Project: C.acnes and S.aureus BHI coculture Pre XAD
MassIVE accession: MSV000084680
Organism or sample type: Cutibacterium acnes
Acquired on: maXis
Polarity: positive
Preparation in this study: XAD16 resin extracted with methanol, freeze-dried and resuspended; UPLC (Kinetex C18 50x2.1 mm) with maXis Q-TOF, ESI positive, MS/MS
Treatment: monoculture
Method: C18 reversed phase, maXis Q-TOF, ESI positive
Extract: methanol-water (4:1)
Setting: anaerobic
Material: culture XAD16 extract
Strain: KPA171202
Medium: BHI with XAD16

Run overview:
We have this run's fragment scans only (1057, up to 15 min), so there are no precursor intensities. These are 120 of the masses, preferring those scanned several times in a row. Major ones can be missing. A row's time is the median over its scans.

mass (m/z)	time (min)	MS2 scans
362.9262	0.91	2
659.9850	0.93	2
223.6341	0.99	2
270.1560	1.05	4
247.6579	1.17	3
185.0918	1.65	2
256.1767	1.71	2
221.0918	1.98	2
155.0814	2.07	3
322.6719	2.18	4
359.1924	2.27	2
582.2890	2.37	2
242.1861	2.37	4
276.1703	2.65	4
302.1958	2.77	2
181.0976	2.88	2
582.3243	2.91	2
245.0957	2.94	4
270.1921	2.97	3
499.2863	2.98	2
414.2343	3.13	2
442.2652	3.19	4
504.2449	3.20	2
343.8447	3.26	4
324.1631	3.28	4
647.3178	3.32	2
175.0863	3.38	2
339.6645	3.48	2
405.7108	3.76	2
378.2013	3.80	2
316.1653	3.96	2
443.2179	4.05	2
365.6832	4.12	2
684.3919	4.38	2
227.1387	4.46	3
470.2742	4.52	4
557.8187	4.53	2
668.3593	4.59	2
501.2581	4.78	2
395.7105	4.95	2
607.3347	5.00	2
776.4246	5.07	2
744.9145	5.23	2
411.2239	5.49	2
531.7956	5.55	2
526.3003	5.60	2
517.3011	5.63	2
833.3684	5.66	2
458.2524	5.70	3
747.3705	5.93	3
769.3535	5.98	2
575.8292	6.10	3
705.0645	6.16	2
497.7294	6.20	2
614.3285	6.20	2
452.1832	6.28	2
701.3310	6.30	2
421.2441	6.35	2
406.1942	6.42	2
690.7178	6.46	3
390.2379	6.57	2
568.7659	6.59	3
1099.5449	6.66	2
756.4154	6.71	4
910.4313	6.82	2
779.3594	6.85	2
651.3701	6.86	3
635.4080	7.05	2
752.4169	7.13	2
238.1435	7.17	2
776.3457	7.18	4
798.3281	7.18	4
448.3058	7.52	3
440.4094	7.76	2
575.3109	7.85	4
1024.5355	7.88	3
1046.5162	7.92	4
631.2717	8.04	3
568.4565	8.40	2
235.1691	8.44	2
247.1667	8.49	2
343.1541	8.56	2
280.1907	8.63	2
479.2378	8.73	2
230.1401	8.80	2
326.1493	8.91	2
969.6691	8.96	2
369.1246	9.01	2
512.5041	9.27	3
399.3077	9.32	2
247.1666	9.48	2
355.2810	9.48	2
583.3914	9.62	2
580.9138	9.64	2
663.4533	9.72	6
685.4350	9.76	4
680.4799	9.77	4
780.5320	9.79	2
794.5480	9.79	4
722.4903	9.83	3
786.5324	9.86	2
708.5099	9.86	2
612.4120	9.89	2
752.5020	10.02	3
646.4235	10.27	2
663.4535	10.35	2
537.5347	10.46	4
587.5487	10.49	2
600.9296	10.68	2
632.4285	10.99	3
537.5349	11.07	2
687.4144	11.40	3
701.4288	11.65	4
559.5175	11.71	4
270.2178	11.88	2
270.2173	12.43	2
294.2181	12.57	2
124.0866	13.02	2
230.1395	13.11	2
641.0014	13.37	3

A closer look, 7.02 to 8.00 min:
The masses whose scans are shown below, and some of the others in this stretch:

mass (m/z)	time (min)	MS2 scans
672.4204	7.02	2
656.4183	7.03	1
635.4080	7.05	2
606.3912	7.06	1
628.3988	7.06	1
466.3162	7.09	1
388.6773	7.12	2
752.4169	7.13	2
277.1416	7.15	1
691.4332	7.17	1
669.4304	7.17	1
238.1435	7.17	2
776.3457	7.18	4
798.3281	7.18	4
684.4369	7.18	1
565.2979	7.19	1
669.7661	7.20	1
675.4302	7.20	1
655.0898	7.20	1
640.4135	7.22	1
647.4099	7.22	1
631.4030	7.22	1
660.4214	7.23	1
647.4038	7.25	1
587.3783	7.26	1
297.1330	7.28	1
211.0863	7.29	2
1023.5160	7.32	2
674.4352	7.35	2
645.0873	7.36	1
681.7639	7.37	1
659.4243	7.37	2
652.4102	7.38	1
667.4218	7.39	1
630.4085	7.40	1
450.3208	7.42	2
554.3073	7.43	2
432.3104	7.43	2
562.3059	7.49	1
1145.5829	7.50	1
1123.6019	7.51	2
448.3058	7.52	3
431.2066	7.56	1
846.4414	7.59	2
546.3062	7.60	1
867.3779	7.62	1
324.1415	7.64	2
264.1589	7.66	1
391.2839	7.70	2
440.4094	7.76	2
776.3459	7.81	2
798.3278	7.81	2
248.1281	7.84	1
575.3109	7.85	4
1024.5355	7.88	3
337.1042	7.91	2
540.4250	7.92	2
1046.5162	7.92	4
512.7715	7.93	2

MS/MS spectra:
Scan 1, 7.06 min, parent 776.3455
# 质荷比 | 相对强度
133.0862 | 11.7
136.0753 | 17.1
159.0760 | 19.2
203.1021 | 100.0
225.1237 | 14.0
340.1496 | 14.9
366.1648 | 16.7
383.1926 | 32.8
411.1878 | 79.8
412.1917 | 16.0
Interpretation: C35H50N7O13+; most likely C35H49N7O13 as [M+H]+. No structure assigned. Confidence 0.88. Class: Polypeptides.
Peak formulas, by exact mass:
366.1648: C17H24N3O6+
225.1237: C11H17N2O3+
203.1021: C8H15N2O4+
159.0760: C6H11N2O3+
136.0753: C8H10NO+
133.0862: C6H13O3+

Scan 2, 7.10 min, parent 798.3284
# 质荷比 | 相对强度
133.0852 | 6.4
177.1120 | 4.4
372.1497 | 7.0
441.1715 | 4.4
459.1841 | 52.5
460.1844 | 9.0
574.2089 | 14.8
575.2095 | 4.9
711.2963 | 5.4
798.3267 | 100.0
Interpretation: Appears at about the same time as scan 1, and the two masses fit one molecule, C35H49N7O13, as [M+H]+ there and [M+Na]+ here. That would make the ion C35H49N7NaO13+.
Peak formulas, by exact mass:
798.3267: precursor
177.1120: C8H17O4+
133.0852: C6H13O3+

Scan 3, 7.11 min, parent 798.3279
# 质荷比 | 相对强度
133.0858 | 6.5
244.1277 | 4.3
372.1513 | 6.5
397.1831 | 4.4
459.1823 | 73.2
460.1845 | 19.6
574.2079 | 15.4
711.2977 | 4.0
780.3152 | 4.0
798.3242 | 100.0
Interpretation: Appears at about the same time as scan 1, and together they fit one molecule, C35H49N7O13, as [M+H]+ there and [M+Na]+ here. That would make the ion C35H49N7NaO13+.
Peak formulas, by exact mass:
798.3242: precursor
780.3152: C35H47N7NaO12+ (H2O lost)
133.0858: C6H13O3+

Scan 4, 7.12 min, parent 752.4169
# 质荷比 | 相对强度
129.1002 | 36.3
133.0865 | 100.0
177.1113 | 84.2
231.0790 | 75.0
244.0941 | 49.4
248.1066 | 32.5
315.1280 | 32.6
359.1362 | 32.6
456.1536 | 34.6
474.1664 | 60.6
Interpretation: Small ions: 133.0865 C6H13O3+. No confident formula. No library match.

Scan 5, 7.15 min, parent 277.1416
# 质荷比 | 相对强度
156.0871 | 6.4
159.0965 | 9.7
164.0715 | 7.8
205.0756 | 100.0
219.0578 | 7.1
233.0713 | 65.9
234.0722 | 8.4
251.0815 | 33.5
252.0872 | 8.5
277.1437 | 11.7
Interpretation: Best ion formula, uncertain: C14H22NaO4+. This ion alone may not settle the call. Some main peaks are unassigned, so the spectrum may be mixed.

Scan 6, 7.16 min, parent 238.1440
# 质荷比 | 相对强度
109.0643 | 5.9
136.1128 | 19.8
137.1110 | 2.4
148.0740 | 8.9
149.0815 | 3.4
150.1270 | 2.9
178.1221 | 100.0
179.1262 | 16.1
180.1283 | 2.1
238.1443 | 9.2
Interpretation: C13H20NO3+; most likely C13H19NO3 as [M+H]+. No structure assigned. A better scan would help confirm this. Confidence 0.83.
Peak formulas, by exact mass:
238.1443: precursor
178.1221: C11H16NO+ (C2H4O2 lost)
136.1128: C9H14N+
109.0643: C7H9O+

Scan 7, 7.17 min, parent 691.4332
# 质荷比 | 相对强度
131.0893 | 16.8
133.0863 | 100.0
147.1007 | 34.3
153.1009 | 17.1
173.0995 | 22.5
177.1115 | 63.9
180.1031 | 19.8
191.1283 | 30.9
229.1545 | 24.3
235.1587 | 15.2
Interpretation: Small ions: 133.0863 C6H13O3+. No confident formula. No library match.

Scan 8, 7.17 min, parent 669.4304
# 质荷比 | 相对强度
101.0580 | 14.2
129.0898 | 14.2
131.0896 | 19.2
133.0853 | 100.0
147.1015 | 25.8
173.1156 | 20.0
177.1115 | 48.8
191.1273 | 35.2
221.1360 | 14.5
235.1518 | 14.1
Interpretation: Small ions: 147.1015 C7H15O3+. No confident formula. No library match.

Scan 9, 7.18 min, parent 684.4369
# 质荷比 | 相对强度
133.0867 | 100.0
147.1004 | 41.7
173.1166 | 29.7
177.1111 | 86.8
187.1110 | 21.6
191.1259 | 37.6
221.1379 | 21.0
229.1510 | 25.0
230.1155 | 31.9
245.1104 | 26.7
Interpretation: No confident formula. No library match.

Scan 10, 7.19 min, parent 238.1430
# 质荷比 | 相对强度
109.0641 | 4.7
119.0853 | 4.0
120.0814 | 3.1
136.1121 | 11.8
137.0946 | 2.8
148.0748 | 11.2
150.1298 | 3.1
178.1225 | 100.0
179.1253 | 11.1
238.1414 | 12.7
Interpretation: C13H20NO3+; most likely C13H19NO3 as [M+H]+. No structure assigned. Confidence 0.85.
Peak formulas, by exact mass:
238.1414: precursor
178.1225: C11H16NO+ (C2H4O2 lost)
148.0748: C9H10NO+ (C4H10O2 lost)
136.1121: C9H14N+
109.0641: C7H9O+

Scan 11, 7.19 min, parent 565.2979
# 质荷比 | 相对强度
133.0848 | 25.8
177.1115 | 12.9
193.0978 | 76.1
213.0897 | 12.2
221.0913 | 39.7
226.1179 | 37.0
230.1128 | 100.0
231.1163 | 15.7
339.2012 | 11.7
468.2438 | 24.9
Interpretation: No confident formula. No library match.

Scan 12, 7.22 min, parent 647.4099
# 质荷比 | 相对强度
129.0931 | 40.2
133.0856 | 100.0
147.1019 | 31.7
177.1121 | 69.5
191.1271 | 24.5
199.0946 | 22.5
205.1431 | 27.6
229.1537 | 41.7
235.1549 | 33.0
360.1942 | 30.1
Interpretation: Small ions: 147.1019 C7H15O3+. No confident formula. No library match.

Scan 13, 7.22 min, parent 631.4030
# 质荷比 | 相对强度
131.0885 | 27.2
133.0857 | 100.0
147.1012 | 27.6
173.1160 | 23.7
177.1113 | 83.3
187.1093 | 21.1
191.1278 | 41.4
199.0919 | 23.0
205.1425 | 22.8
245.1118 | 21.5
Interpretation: Small ions: 133.0857 C6H13O3+. No confident formula. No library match.

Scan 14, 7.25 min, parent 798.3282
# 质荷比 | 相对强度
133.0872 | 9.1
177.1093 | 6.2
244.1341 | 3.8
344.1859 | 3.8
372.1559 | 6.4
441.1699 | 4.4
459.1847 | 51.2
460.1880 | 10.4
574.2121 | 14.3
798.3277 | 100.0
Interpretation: Elutes with scan 1, and together they fit one molecule, C35H49N7O13, as [M+H]+ there and [M+Na]+ here. The ion is then C35H49N7NaO13+.
Peak formulas, by exact mass:
798.3277: precursor
244.1341: C15H18NO2+

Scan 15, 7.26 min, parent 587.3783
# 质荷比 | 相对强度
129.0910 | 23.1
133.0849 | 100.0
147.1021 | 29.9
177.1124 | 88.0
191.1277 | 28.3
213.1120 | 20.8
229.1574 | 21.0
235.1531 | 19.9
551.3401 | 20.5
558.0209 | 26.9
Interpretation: Small ions: 147.1021 C7H15O3+, 129.0910 C7H13O2+. No confident formula. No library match.

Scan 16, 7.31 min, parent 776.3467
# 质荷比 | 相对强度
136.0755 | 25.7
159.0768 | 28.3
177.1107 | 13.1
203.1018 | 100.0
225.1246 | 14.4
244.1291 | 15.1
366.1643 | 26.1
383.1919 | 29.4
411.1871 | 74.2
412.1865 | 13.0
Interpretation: C35H50N7O13+; most likely C35H49N7O13 as [M+H]+. No structure assigned. Confidence 0.86. Class: Polypeptides.
Peak formulas, by exact mass:
203.1018: C8H15N2O4+
159.0768: C6H11N2O3+
136.0755: C8H10NO+

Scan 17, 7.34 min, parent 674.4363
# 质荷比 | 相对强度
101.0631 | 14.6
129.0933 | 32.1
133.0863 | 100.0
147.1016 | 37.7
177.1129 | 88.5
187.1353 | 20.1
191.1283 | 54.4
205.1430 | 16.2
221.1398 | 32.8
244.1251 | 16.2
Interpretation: Small ions: 147.1016 C7H15O3+, 133.0863 C6H13O3+. No confident formula. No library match.

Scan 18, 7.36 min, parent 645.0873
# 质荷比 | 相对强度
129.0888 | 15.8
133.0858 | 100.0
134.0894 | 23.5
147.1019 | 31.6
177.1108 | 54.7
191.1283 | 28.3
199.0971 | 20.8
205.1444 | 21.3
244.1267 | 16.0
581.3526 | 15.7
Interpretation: Small ions: 147.1019 C7H15O3+, 133.0858 C6H13O3+. No confident formula. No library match.

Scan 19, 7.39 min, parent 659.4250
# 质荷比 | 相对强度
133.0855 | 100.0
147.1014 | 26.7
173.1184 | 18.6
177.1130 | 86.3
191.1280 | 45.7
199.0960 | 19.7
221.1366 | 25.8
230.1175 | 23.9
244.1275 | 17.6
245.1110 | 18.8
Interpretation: Small ions: 147.1014 C7H15O3+. No confident formula. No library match.

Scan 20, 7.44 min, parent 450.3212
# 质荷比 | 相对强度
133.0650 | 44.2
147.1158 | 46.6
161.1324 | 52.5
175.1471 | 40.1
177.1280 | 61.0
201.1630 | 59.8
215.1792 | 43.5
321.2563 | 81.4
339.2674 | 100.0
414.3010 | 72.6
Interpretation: Tentatively Glycoursodeoxycholic acid, CC(CCC(=O)NCC(=O)O)C1CCC2C3C(O)CC4CC(O)CCC4(C)C3CCC12C (C26H43NO5, [M+H]+). Confidence 0.63. Class: Steroids and steroid derivatives.
Candidates for C26H43NO5 [M+H]+, with the chance of each:
Glycoursodeoxycholic acid, CC(CCC(=O)NCC(=O)O)C1CCC2C3C(O)CC4CC(O)CCC4(C)C3CCC12C: 63%
glycodeoxycholic acid, CC(CCC(=O)NCC(=O)O)C1CCC2C3CCC4CC(O)CCC4(C)C3CC(O)C12C: 3%
other: 34%
Peak formulas, by exact mass:
414.3010: C26H40NO3+ (2 H2O lost)
339.2674: C24H35O+
321.2563: C24H33+
215.1792: C16H23+
201.1630: C15H21+
177.1280: C12H17O+
175.1471: C13H19+
161.1324: C12H17+
147.1158: C11H15+
133.0650: C9H9O+

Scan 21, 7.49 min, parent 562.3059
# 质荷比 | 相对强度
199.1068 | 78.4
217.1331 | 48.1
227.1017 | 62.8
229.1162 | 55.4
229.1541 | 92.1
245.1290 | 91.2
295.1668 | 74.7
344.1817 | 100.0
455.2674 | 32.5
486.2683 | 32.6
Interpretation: No confident formula. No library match.

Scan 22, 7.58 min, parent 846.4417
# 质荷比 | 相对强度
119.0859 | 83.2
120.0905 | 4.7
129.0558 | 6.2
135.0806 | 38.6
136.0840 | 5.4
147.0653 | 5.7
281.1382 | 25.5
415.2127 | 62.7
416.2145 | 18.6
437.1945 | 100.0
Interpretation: Small ions: 135.0806 C9H11O+, 119.0859 C9H11+. No confident formula. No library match.

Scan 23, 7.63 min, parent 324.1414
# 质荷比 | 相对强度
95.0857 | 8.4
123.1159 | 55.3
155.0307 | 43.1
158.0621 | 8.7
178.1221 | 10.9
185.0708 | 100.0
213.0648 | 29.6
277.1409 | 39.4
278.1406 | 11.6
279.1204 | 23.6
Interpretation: C14H23NNaO6+; most likely C14H23NO6 as [M+Na]+. No structure assigned.

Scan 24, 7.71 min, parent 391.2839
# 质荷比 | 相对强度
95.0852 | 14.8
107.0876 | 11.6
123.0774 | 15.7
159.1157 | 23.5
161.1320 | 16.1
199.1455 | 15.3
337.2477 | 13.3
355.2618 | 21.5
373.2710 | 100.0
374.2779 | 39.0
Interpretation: Composition C24H39O4+; not identified further.

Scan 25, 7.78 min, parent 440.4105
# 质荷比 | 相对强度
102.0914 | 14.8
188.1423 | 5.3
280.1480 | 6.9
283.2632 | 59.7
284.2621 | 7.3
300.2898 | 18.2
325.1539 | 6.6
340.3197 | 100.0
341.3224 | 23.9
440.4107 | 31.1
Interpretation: C27H54NO3+; most likely C27H53NO3 as [M+H]+. No structure assigned. A better scan would help confirm this. Confidence 0.83.
Candidates for C27H53NO3 [M+H]+, with the chance of each:
CCCCCCCCCCCCCCCC(=O)OCCN1C(C)(C)CC(O)CC1(C)C (in silico): 16%
other: 84%
Peak formulas, by exact mass:
440.4107: precursor
340.3197: C21H42NO2+
300.2898: C18H38NO2+
283.2632: C18H35O2+
188.1423: C13H18N+
102.0914: C5H12NO+

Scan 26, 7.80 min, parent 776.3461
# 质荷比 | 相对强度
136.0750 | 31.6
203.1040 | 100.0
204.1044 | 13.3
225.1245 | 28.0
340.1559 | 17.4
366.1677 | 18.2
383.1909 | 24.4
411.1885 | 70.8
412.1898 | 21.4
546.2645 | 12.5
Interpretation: C35H50N7O13+; most likely C35H49N7O13 as [M+H]+. No structure assigned. Confidence 0.87. Class: Polypeptides.
Peak formulas, by exact mass:
203.1040: C9H11N6+
136.0750: C8H10NO+

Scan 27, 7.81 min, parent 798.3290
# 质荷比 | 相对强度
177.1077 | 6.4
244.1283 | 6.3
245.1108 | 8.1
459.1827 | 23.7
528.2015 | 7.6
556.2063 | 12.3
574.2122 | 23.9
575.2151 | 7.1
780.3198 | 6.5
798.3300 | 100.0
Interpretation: Appears at about the same time as scan 26, and together they fit one molecule, C35H49N7O13, as [M+H]+ there and [M+Na]+ here. The ion is then C35H49N7NaO13+.
Peak formulas, by exact mass:
798.3300: precursor
780.3198: C35H47N7NaO12+ (H2O lost)

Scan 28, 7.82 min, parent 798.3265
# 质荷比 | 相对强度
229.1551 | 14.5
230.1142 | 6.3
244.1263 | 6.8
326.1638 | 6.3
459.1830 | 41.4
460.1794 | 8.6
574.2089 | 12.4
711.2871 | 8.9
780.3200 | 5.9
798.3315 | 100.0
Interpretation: Comes out with scan 26, and together they fit one molecule, C35H49N7O13, as [M+H]+ there and [M+Na]+ here. The ion is then C35H49N7NaO13+.
Peak formulas, by exact mass:
798.3315: precursor
780.3200: C35H47N7NaO12+ (H2O lost)
244.1263: C8H19N3NaO4+

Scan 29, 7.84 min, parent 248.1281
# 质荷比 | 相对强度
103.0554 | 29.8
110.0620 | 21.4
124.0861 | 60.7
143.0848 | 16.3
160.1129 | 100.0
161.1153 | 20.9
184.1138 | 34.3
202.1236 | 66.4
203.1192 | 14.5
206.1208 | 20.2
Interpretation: Precursor loses CH2O2 to 202.1236. Small ions: 143.0848 C11H11+, 124.0861 C6H10N3+. No confident formula. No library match.

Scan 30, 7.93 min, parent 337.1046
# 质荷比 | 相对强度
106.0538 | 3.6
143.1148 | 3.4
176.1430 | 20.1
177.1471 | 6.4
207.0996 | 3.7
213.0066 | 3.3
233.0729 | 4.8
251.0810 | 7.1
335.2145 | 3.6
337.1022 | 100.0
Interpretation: Composition C18H18NaO5+; not identified further. This ion alone may not settle the call.

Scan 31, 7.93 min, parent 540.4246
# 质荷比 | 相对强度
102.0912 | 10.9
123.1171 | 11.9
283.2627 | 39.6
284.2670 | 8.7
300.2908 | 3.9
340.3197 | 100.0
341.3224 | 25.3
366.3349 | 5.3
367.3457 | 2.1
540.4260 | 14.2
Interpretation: C31H58NO6+; most likely C31H57NO6 as [M+H]+. No structure assigned. Confidence 0.81. Class: Fatty Acyls.
Candidates for C31H57NO6 [M+H]+, with the chance of each:
CCCCCCCCCCCCCCCC(=O)OCCN1C(C)(C)CC(OC(=O)CCC(=O)O)CC1(C)C (in silico): 23%
other: 77%
Peak formulas, by exact mass:
540.4260: precursor
366.3349: C23H44NO2+
340.3197: C21H42NO2+
283.2627: C18H35O2+
123.1171: C9H15+
102.0912: C5H12NO+

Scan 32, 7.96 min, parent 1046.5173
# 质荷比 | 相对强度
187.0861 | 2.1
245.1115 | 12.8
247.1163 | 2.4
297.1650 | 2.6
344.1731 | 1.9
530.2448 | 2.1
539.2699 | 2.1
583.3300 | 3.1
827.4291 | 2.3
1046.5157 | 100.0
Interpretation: No confident formula. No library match.

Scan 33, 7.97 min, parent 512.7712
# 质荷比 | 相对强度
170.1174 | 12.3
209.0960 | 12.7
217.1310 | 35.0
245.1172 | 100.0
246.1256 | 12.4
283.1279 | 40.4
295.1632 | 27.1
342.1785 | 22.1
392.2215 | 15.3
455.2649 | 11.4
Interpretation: Small ions: 170.1174 C9H16NO2+. No confident formula. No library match.

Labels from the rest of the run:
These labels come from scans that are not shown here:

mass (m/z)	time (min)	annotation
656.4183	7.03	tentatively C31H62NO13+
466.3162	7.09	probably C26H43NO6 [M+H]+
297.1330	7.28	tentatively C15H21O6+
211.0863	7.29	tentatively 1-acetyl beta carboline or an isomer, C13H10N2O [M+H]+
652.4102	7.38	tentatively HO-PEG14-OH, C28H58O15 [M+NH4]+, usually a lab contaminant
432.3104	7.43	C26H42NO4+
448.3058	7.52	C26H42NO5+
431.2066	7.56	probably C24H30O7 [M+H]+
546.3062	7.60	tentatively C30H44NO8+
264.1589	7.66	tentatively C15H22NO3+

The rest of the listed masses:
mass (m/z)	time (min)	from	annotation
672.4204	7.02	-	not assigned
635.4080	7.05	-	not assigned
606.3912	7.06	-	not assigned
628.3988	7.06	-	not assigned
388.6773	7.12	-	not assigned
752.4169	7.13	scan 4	not assigned
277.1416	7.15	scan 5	tentatively C14H22NaO4+ (the spectrum may be mixed)
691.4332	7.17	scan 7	not assigned
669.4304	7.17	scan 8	not assigned
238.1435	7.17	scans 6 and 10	probably C13H19NO3 [M+H]+
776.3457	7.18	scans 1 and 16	probably C35H49N7O13 [M+H]+
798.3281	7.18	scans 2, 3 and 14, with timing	probably [M+Na]+ of the molecule that gives 776.3457 (C35H49N7O13)
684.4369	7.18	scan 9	not assigned
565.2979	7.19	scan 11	not assigned
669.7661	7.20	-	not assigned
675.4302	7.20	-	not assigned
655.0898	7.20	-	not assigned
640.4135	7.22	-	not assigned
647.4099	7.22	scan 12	not assigned
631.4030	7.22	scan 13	not assigned
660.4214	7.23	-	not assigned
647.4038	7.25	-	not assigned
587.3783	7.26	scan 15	not assigned
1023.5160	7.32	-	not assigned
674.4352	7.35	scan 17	not assigned
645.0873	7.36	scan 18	not assigned
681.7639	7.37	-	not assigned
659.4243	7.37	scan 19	not assigned
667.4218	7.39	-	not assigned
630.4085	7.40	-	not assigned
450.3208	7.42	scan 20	tentatively Glycoursodeoxycholic acid, C26H43NO5 [M+H]+
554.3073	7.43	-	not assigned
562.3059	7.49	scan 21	not assigned
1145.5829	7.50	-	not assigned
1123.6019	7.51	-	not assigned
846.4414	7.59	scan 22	not assigned
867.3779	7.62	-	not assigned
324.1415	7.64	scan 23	probably C14H23NO6 [M+Na]+
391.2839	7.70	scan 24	probably C24H39O4+
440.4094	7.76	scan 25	probably C27H53NO3 [M+H]+
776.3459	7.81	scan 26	probably C35H49N7O13 [M+H]+
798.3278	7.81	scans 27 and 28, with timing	probably [M+Na]+ of the molecule that gives 776.3459 (C35H49N7O13)
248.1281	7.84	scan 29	not assigned
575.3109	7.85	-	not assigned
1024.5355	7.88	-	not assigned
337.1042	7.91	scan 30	probably C18H18NaO5+
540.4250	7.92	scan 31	probably C31H57NO6 [M+H]+
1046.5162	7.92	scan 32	not assigned
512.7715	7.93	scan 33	not assigned

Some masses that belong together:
- At 7.18 min, 2 masses probably come from one molecule, C35H49N7O13: 776.3457 [M+H]+ and 798.3281 [M+Na]+.
- At 7.81 min, 2 masses probably come from one molecule, C35H49N7O13: 776.3459 [M+H]+ and 798.3278 [M+Na]+.